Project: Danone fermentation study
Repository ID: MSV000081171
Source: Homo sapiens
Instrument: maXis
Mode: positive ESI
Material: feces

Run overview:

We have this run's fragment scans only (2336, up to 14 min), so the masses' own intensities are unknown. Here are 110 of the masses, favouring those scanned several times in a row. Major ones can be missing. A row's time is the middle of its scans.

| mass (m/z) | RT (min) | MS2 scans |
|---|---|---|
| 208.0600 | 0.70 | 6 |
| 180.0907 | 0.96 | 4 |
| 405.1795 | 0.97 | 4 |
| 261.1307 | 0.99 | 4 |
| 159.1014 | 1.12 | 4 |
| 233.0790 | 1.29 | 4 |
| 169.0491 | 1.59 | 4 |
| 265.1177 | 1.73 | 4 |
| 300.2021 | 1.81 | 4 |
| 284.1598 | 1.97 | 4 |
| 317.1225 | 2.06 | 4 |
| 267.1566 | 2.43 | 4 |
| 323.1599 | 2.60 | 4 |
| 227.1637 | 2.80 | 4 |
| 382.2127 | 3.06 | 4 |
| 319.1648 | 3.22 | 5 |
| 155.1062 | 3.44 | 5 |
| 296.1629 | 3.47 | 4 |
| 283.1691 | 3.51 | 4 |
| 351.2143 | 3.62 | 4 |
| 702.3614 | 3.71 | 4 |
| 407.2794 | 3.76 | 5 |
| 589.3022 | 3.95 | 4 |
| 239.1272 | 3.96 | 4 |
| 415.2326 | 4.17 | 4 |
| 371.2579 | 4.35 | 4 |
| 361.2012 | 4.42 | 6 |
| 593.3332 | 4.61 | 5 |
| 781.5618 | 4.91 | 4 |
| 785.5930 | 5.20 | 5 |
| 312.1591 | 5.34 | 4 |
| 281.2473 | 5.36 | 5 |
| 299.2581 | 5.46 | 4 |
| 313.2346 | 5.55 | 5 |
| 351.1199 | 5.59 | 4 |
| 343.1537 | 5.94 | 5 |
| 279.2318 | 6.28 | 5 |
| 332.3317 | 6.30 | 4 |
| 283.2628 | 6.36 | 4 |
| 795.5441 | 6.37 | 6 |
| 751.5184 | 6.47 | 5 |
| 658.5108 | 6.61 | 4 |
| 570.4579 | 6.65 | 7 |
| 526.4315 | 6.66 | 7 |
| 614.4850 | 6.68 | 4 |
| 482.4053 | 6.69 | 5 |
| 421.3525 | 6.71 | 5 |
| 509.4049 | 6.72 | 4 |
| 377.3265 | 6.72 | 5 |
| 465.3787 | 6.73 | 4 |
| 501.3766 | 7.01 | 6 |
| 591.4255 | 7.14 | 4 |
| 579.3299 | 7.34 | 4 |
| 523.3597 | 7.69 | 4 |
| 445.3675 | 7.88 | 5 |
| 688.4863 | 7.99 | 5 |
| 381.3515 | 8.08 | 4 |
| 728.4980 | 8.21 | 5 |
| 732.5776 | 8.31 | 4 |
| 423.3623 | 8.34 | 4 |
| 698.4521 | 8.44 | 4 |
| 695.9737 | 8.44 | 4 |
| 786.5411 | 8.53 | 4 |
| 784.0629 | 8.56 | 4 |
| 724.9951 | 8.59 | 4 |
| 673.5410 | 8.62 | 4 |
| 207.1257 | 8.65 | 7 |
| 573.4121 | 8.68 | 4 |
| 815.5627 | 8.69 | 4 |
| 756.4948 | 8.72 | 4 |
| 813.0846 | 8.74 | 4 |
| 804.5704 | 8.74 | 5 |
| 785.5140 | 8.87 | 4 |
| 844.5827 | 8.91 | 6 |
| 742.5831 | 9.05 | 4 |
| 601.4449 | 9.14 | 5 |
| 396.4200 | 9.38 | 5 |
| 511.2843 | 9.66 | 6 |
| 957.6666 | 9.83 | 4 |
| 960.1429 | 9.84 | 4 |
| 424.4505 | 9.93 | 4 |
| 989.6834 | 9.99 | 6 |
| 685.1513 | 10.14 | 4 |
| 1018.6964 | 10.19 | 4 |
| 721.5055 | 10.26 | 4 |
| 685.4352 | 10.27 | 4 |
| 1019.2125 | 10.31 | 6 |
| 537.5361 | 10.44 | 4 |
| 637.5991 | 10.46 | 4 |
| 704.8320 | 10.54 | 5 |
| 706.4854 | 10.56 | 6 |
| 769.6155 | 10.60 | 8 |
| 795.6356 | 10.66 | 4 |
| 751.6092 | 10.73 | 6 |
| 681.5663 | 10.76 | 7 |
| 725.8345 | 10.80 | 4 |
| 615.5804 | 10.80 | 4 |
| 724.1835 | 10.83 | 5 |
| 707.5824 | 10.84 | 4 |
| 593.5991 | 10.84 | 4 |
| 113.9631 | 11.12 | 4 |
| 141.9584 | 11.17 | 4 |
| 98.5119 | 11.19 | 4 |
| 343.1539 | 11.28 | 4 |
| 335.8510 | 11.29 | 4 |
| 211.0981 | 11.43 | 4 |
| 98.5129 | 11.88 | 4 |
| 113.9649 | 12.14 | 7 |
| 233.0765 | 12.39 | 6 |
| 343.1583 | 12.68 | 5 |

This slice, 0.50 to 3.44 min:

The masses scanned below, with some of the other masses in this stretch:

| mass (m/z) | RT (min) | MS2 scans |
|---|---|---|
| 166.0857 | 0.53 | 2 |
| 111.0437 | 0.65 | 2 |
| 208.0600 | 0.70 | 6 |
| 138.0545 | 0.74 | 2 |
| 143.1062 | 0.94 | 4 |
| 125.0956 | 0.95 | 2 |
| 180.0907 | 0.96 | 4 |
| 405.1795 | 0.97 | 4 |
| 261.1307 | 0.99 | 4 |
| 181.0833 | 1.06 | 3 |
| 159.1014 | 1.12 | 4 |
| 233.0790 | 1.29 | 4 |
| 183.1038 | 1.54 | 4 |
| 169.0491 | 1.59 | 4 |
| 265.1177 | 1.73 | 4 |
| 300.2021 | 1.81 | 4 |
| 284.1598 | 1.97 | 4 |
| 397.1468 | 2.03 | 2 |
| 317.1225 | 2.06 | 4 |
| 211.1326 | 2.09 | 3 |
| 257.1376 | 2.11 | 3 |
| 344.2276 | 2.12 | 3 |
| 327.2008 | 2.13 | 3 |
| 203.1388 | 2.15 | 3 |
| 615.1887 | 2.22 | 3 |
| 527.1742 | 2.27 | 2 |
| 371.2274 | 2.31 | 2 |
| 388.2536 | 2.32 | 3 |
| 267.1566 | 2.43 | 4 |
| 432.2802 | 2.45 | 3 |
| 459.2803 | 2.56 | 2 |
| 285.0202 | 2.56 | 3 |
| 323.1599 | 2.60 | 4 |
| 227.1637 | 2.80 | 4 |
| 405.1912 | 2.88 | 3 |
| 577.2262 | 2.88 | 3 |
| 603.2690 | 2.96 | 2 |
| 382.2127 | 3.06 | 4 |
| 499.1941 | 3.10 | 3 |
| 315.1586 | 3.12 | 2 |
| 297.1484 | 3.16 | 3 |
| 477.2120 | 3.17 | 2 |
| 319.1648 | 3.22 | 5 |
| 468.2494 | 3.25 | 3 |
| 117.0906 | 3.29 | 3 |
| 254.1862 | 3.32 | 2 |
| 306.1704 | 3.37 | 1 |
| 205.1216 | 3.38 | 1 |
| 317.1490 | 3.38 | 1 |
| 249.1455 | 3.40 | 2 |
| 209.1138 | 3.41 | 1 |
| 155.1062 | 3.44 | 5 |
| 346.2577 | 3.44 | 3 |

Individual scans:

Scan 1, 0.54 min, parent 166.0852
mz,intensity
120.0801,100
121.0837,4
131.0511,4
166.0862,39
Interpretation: The ion is C9H12NO2+. Confidence 0.92.
Assigned peaks:
- 120.0801 C8H10N+ (loss of CH2O2)
- 166.0862 C9H12NO2+ (precursor)

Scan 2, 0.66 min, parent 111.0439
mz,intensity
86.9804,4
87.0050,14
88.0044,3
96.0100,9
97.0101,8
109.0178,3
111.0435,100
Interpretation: Ion formula probably C6H7O2+. This scan alone may not settle the call.

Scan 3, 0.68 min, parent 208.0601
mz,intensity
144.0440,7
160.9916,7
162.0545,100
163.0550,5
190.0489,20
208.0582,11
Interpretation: Ion C10H10NO4+, likely [M+H]+ of C10H9NO4; structure open. This scan alone may not settle the call. Confidence 0.92.
Assigned peaks:
- 144.0440 C9H6NO+ (loss of CH2O2 + H2O)
- 162.0545 C9H8NO2+ (loss of CH2O2)
- 190.0489 C10H8NO3+ (loss of H2O)
- 208.0582 C10H10NO4+ (precursor)

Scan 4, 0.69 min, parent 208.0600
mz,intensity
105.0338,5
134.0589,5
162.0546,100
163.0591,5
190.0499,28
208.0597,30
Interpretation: Ion C10H10NO4+, likely [M+H]+ of C10H9NO4; structure open. This scan alone may not settle the call. Confidence 0.88.
Assigned peaks:
- 105.0338 C7H5O+
- 134.0589 C8H8NO+ (loss of C2H2O3)
- 162.0546 C9H8NO2+ (loss of CH2O2)
- 190.0499 C10H8NO3+ (loss of H2O)
- 208.0597 C10H10NO4+ (precursor)

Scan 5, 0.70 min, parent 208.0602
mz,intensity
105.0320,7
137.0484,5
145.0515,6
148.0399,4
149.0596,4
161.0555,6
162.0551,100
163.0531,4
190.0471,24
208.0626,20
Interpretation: Ion C10H10NO4+, likely [M+H]+ of C10H9NO4; structure open. This scan alone may not settle the call. Confidence 0.88.
Assigned peaks:
- 149.0596 C9H9O2+ (loss of CHNO2)
- 162.0551 C9H8NO2+ (loss of CH2O2)

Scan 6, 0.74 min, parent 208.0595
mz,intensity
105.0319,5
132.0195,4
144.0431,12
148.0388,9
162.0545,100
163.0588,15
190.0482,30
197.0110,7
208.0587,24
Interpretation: Ion C10H10NO4+, likely [M+H]+ of C10H9NO4; structure open. This scan alone may not settle the call. Confidence 0.89.
Assigned peaks:
- 144.0431 C9H6NO+ (loss of CH2O2 + H2O)
- 148.0388 C8H6NO2+ (loss of C2H4O2)
- 162.0545 C9H8NO2+ (loss of CH2O2)
- 208.0587 C10H10NO4+ (precursor)

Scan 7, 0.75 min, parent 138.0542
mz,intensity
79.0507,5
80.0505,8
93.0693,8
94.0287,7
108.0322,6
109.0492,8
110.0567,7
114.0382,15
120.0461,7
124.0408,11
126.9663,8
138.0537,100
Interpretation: Ion formula probably C7H8NO2+. This scan alone may not settle the call.

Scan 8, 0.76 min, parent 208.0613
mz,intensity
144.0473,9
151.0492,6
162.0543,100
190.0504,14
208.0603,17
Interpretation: Ion formula probably C10H10NO4+. This scan alone may not settle the call. Confidence 0.73.
Chance of each structure for C10H9NO4 [M+H]+:
- 2-(6-hydroxy-2-oxo-1,3-dihydroindol-3-yl)acetic acid, O=C(O)CC1C(=O)Nc2cc(O)ccc21, p=5%
- 2-(7-hydroxy-2-oxo-1,3-dihydroindol-3-yl)acetic acid, O=C(O)CC1C(=O)Nc2c(O)cccc21, p=5%
- 2-(5-hydroxy-2-oxo-1,3-dihydroindol-3-yl)acetic acid, O=C(O)CC1C(=O)Nc2ccc(O)cc21 (in silico), p=3%
- something else, p=87%
Assigned peaks:
- 162.0543 C9H8NO2+ (loss of CH2O2)
- 208.0603 C10H10NO4+ (precursor)

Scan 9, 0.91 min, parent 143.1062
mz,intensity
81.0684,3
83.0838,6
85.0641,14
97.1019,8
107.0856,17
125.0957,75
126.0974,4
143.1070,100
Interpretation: Ion C8H15O2+, likely [M+H]+ of C8H14O2; structure open. Confidence 0.78.
Assigned peaks:
- 85.0641 C5H9O+ (loss of C3H6O)
- 97.1019 C7H13+ (loss of CH2O2)
- 107.0856 C8H11+ (loss of 2 H2O)
- 125.0957 C8H13O+ (loss of H2O)
- 143.1070 C8H15O2+ (precursor)

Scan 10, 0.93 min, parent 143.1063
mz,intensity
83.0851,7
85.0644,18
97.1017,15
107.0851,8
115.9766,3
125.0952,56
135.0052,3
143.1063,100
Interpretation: Ion C8H15O2+, likely [M+H]+ of C8H14O2; structure open. Confidence 0.77.
Assigned peaks:
- 83.0851 C6H11+ (loss of C2H4O2)
- 85.0644 C5H9O+ (loss of C3H6O)
- 97.1017 C7H13+ (loss of CH2O2)
- 107.0851 C8H11+ (loss of 2 H2O)
- 125.0952 C8H13O+ (loss of H2O)
- 143.1063 C8H15O2+ (precursor)

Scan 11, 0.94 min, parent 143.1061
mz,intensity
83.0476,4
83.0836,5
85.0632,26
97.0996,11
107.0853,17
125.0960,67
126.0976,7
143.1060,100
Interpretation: Ion C8H15O2+, likely [M+H]+ of C8H14O2; structure open. This scan alone may not settle the call. Confidence 0.90.
Chance of each structure for C8H14O2 [M+H]+:
- gamma-Octanolactone, CCCCC1CCC(=O)O1, p=9%
- 3,6-Octanedione, CCC(=O)CCC(=O)CC, p=4%
- 6-methylheptane-2,5-dione, CC(=O)CCC(=O)C(C)C, p=3%
- 3-methylheptane-2,6-dione, CC(=O)CCC(C)C(C)=O, p=3%
- 2,5-Octanedione, CCCC(=O)CCC(C)=O, p=3%
- something else, p=78%
Assigned peaks:
- 107.0853 C8H11+ (loss of 2 H2O)
- 125.0960 C8H13O+ (loss of H2O)
- 143.1060 C8H15O2+ (precursor)

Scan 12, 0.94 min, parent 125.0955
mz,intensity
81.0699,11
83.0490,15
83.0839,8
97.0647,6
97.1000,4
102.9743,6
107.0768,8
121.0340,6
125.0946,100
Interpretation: Ion C8H13O+, likely [M+H]+ of C8H12O; structure open. Confidence 0.70.
Chance of each structure for C8H12O [M+H]+:
- 2,4-Octadienal, CCCC=CC=CC=O, p=28%
- 2-ethenyl-2,3-dimethylcyclobutan-1-one, C=CC1(C)C(=O)CC1C, p=5%
- something else, p=67%
Assigned peaks:
- 81.0699 C6H9+ (loss of C2H4O)
- 83.0490 C5H7O+ (loss of C3H6)
- 97.0647 C6H9O+ (loss of C2H4)
- 97.1000 C7H13+ (loss of CO)
- 125.0946 C8H13O+ (precursor)

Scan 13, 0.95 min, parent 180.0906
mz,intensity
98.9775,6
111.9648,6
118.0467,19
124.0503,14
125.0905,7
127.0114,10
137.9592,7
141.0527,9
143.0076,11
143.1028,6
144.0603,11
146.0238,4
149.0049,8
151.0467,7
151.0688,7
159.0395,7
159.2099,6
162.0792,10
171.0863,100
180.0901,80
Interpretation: Mass differences fit H2O to 162.0792.

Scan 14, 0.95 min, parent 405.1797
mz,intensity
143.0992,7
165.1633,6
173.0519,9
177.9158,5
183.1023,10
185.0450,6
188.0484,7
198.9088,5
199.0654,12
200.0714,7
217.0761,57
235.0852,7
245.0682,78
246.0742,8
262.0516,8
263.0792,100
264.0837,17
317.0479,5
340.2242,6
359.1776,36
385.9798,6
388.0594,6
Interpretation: Ion formula probably C24H25N2O4+. This scan alone may not settle the call.

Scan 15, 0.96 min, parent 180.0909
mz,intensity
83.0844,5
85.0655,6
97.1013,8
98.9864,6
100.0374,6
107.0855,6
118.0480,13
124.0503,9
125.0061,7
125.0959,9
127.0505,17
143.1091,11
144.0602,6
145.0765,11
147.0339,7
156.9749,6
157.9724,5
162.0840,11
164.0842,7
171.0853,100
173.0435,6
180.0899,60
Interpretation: Small ions: 107.0855 C8H11+.

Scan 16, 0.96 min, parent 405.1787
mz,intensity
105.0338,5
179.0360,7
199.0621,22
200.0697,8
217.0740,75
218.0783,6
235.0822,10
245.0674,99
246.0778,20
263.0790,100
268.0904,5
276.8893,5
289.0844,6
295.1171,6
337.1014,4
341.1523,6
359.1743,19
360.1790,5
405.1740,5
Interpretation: Ion formula probably C24H25N2O4+. This scan alone may not settle the call.

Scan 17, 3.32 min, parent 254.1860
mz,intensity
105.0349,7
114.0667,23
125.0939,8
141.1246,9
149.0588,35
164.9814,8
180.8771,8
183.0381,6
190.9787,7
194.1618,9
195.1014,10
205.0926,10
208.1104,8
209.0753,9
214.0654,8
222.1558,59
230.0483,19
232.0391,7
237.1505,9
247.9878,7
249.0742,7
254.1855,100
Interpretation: Ion formula probably C13H24N3O2+. This spectrum alone may not be enough to confirm it.

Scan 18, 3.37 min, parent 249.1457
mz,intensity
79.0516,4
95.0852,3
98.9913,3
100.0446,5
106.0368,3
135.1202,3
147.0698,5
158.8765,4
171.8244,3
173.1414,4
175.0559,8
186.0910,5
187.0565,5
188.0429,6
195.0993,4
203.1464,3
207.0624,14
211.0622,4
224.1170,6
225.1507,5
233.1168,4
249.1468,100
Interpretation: Ion formula probably C13H22NaO3+. Another ion of the same compound would help confirm this.

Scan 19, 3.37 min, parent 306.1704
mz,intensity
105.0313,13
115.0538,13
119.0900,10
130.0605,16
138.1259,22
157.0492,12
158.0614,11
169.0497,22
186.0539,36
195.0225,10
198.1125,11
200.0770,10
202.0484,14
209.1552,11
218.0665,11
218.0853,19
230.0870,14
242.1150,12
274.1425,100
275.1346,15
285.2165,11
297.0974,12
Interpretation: Ion formula probably C17H24NO4+.

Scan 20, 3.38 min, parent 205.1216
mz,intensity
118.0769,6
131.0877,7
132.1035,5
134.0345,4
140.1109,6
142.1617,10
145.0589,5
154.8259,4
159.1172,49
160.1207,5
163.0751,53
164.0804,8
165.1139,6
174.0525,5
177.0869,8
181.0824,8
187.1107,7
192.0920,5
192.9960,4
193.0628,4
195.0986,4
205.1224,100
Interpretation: Ion formula probably C13H17O2+. Confidence 0.84.
Assigned peaks:
- 118.0769 C9H10+•
- 159.1172 C12H15+ (loss of CH2O2)
- 163.0751 C10H11O2+ (loss of C3H6)
- 187.1107 C13H15O+ (loss of H2O)
- 205.1224 C13H17O2+ (precursor)

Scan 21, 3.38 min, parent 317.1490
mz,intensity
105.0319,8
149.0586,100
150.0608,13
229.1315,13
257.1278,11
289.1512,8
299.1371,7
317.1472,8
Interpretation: Ion C17H21N2O4+, likely [M+H]+ of C17H20N2O4; structure open. This scan alone may not settle the call. Confidence 0.77.
Assigned peaks:
- 149.0586 C9H9O2+
- 257.1278 C15H17N2O2+ (loss of C2H4O2)
- 299.1371 C17H19N2O3+ (loss of H2O)
- 317.1472 C17H21N2O4+ (precursor)

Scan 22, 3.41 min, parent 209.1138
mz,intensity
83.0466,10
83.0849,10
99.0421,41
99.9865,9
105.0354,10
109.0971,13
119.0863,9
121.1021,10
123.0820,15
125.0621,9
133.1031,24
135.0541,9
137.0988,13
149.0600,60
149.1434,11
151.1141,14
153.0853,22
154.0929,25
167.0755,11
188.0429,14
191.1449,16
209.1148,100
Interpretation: Ion formula probably C10H18NaO3+. This scan alone may not settle the call. Much of the strong signal is not assigned to this ion.

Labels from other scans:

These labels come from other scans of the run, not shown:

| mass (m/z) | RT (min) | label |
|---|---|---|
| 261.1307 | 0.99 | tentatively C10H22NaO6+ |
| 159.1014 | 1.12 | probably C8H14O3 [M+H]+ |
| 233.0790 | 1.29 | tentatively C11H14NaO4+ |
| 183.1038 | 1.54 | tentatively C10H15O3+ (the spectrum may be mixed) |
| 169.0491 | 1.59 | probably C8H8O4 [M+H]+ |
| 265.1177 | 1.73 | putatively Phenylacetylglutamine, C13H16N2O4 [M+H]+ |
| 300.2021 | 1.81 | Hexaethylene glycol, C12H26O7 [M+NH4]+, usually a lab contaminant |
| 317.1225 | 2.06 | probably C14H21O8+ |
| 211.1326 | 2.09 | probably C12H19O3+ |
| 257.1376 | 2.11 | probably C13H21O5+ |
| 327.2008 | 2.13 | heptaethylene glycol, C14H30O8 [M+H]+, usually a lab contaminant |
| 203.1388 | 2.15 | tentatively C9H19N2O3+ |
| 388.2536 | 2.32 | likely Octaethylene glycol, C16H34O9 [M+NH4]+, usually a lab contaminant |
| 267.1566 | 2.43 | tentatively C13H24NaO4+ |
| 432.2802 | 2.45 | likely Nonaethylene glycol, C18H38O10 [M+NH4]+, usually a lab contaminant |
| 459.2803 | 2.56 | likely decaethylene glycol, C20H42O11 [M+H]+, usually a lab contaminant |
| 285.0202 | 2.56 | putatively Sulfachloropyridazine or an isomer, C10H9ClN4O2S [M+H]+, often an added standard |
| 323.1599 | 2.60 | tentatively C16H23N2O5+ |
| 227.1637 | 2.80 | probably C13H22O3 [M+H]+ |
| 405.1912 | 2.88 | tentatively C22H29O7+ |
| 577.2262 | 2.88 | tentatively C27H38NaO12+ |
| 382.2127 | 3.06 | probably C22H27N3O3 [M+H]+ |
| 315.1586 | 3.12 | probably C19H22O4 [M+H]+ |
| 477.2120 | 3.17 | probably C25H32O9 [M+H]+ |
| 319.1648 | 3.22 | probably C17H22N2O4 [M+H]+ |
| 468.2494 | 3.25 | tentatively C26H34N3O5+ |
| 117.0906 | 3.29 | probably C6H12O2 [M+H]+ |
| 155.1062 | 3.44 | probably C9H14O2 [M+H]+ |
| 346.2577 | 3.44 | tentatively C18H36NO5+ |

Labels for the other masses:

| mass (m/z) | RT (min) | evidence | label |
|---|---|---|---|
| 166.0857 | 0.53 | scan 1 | C9H12NO2+ |
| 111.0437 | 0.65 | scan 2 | tentatively C6H7O2+ |
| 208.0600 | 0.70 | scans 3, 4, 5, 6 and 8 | probably C10H9NO4 [M+H]+ |
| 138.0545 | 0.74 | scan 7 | tentatively C7H8NO2+ |
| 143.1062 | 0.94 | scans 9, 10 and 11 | probably C8H14O2 [M+H]+ |
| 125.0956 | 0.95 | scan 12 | probably C8H12O [M+H]+ |
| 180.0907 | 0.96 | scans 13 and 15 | unknown |
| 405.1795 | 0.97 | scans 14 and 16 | tentatively C24H25N2O4+ |
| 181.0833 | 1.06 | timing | probably [M+Na]+ of the molecule that gives 159.1014 (C8H14O3) |
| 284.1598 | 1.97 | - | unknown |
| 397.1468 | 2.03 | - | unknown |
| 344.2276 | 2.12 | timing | probably [M+NH4]+ of the molecule that gives 327.2008 (heptaethylene glycol), usually a lab contaminant |
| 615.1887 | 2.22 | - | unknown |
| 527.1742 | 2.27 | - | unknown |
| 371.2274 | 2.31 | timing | probably [M+H]+ of the molecule that gives 388.2536 (likely Octaethylene glycol), usually a lab contaminant |
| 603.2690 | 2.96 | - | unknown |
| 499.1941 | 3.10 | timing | probably [M+Na]+ of the molecule that gives 477.2120 (C25H32O9) |
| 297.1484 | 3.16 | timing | probably [M+H-H2O]+ of the molecule that gives 315.1586 (C19H22O4) |
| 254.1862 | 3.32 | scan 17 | tentatively C13H24N3O2+ |
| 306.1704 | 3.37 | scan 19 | tentatively C17H24NO4+ |
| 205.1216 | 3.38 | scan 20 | tentatively C13H17O2+ |
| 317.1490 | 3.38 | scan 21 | probably C17H20N2O4 [M+H]+ |
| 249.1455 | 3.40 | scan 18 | tentatively C13H22NaO3+ |
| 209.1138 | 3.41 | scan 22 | tentatively C10H18NaO3+ (the spectrum may be mixed) |

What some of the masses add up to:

- At 1.12 min, 2 masses probably come from one molecule, C8H14O3: 159.1014 [M+H]+ and 181.0833 [M+Na]+.
- At 2.13 min, 2 masses probably come from one molecule, heptaethylene glycol (C14H30O8), usually a lab contaminant: 327.2008 [M+H]+ and 344.2276 [M+NH4]+.
- At 2.32 min, 2 masses probably come from one molecule, likely Octaethylene glycol (C16H34O9), usually a lab contaminant: 388.2536 [M+NH4]+ and 371.2274 [M+H]+.
- At 3.12 min, 2 masses probably come from one molecule, C19H22O4: 315.1586 [M+H]+ and 297.1484 [M+H-H2O]+.
- At 3.17 min, 2 masses probably come from one molecule, C25H32O9: 477.2120 [M+H]+ and 499.1941 [M+Na]+.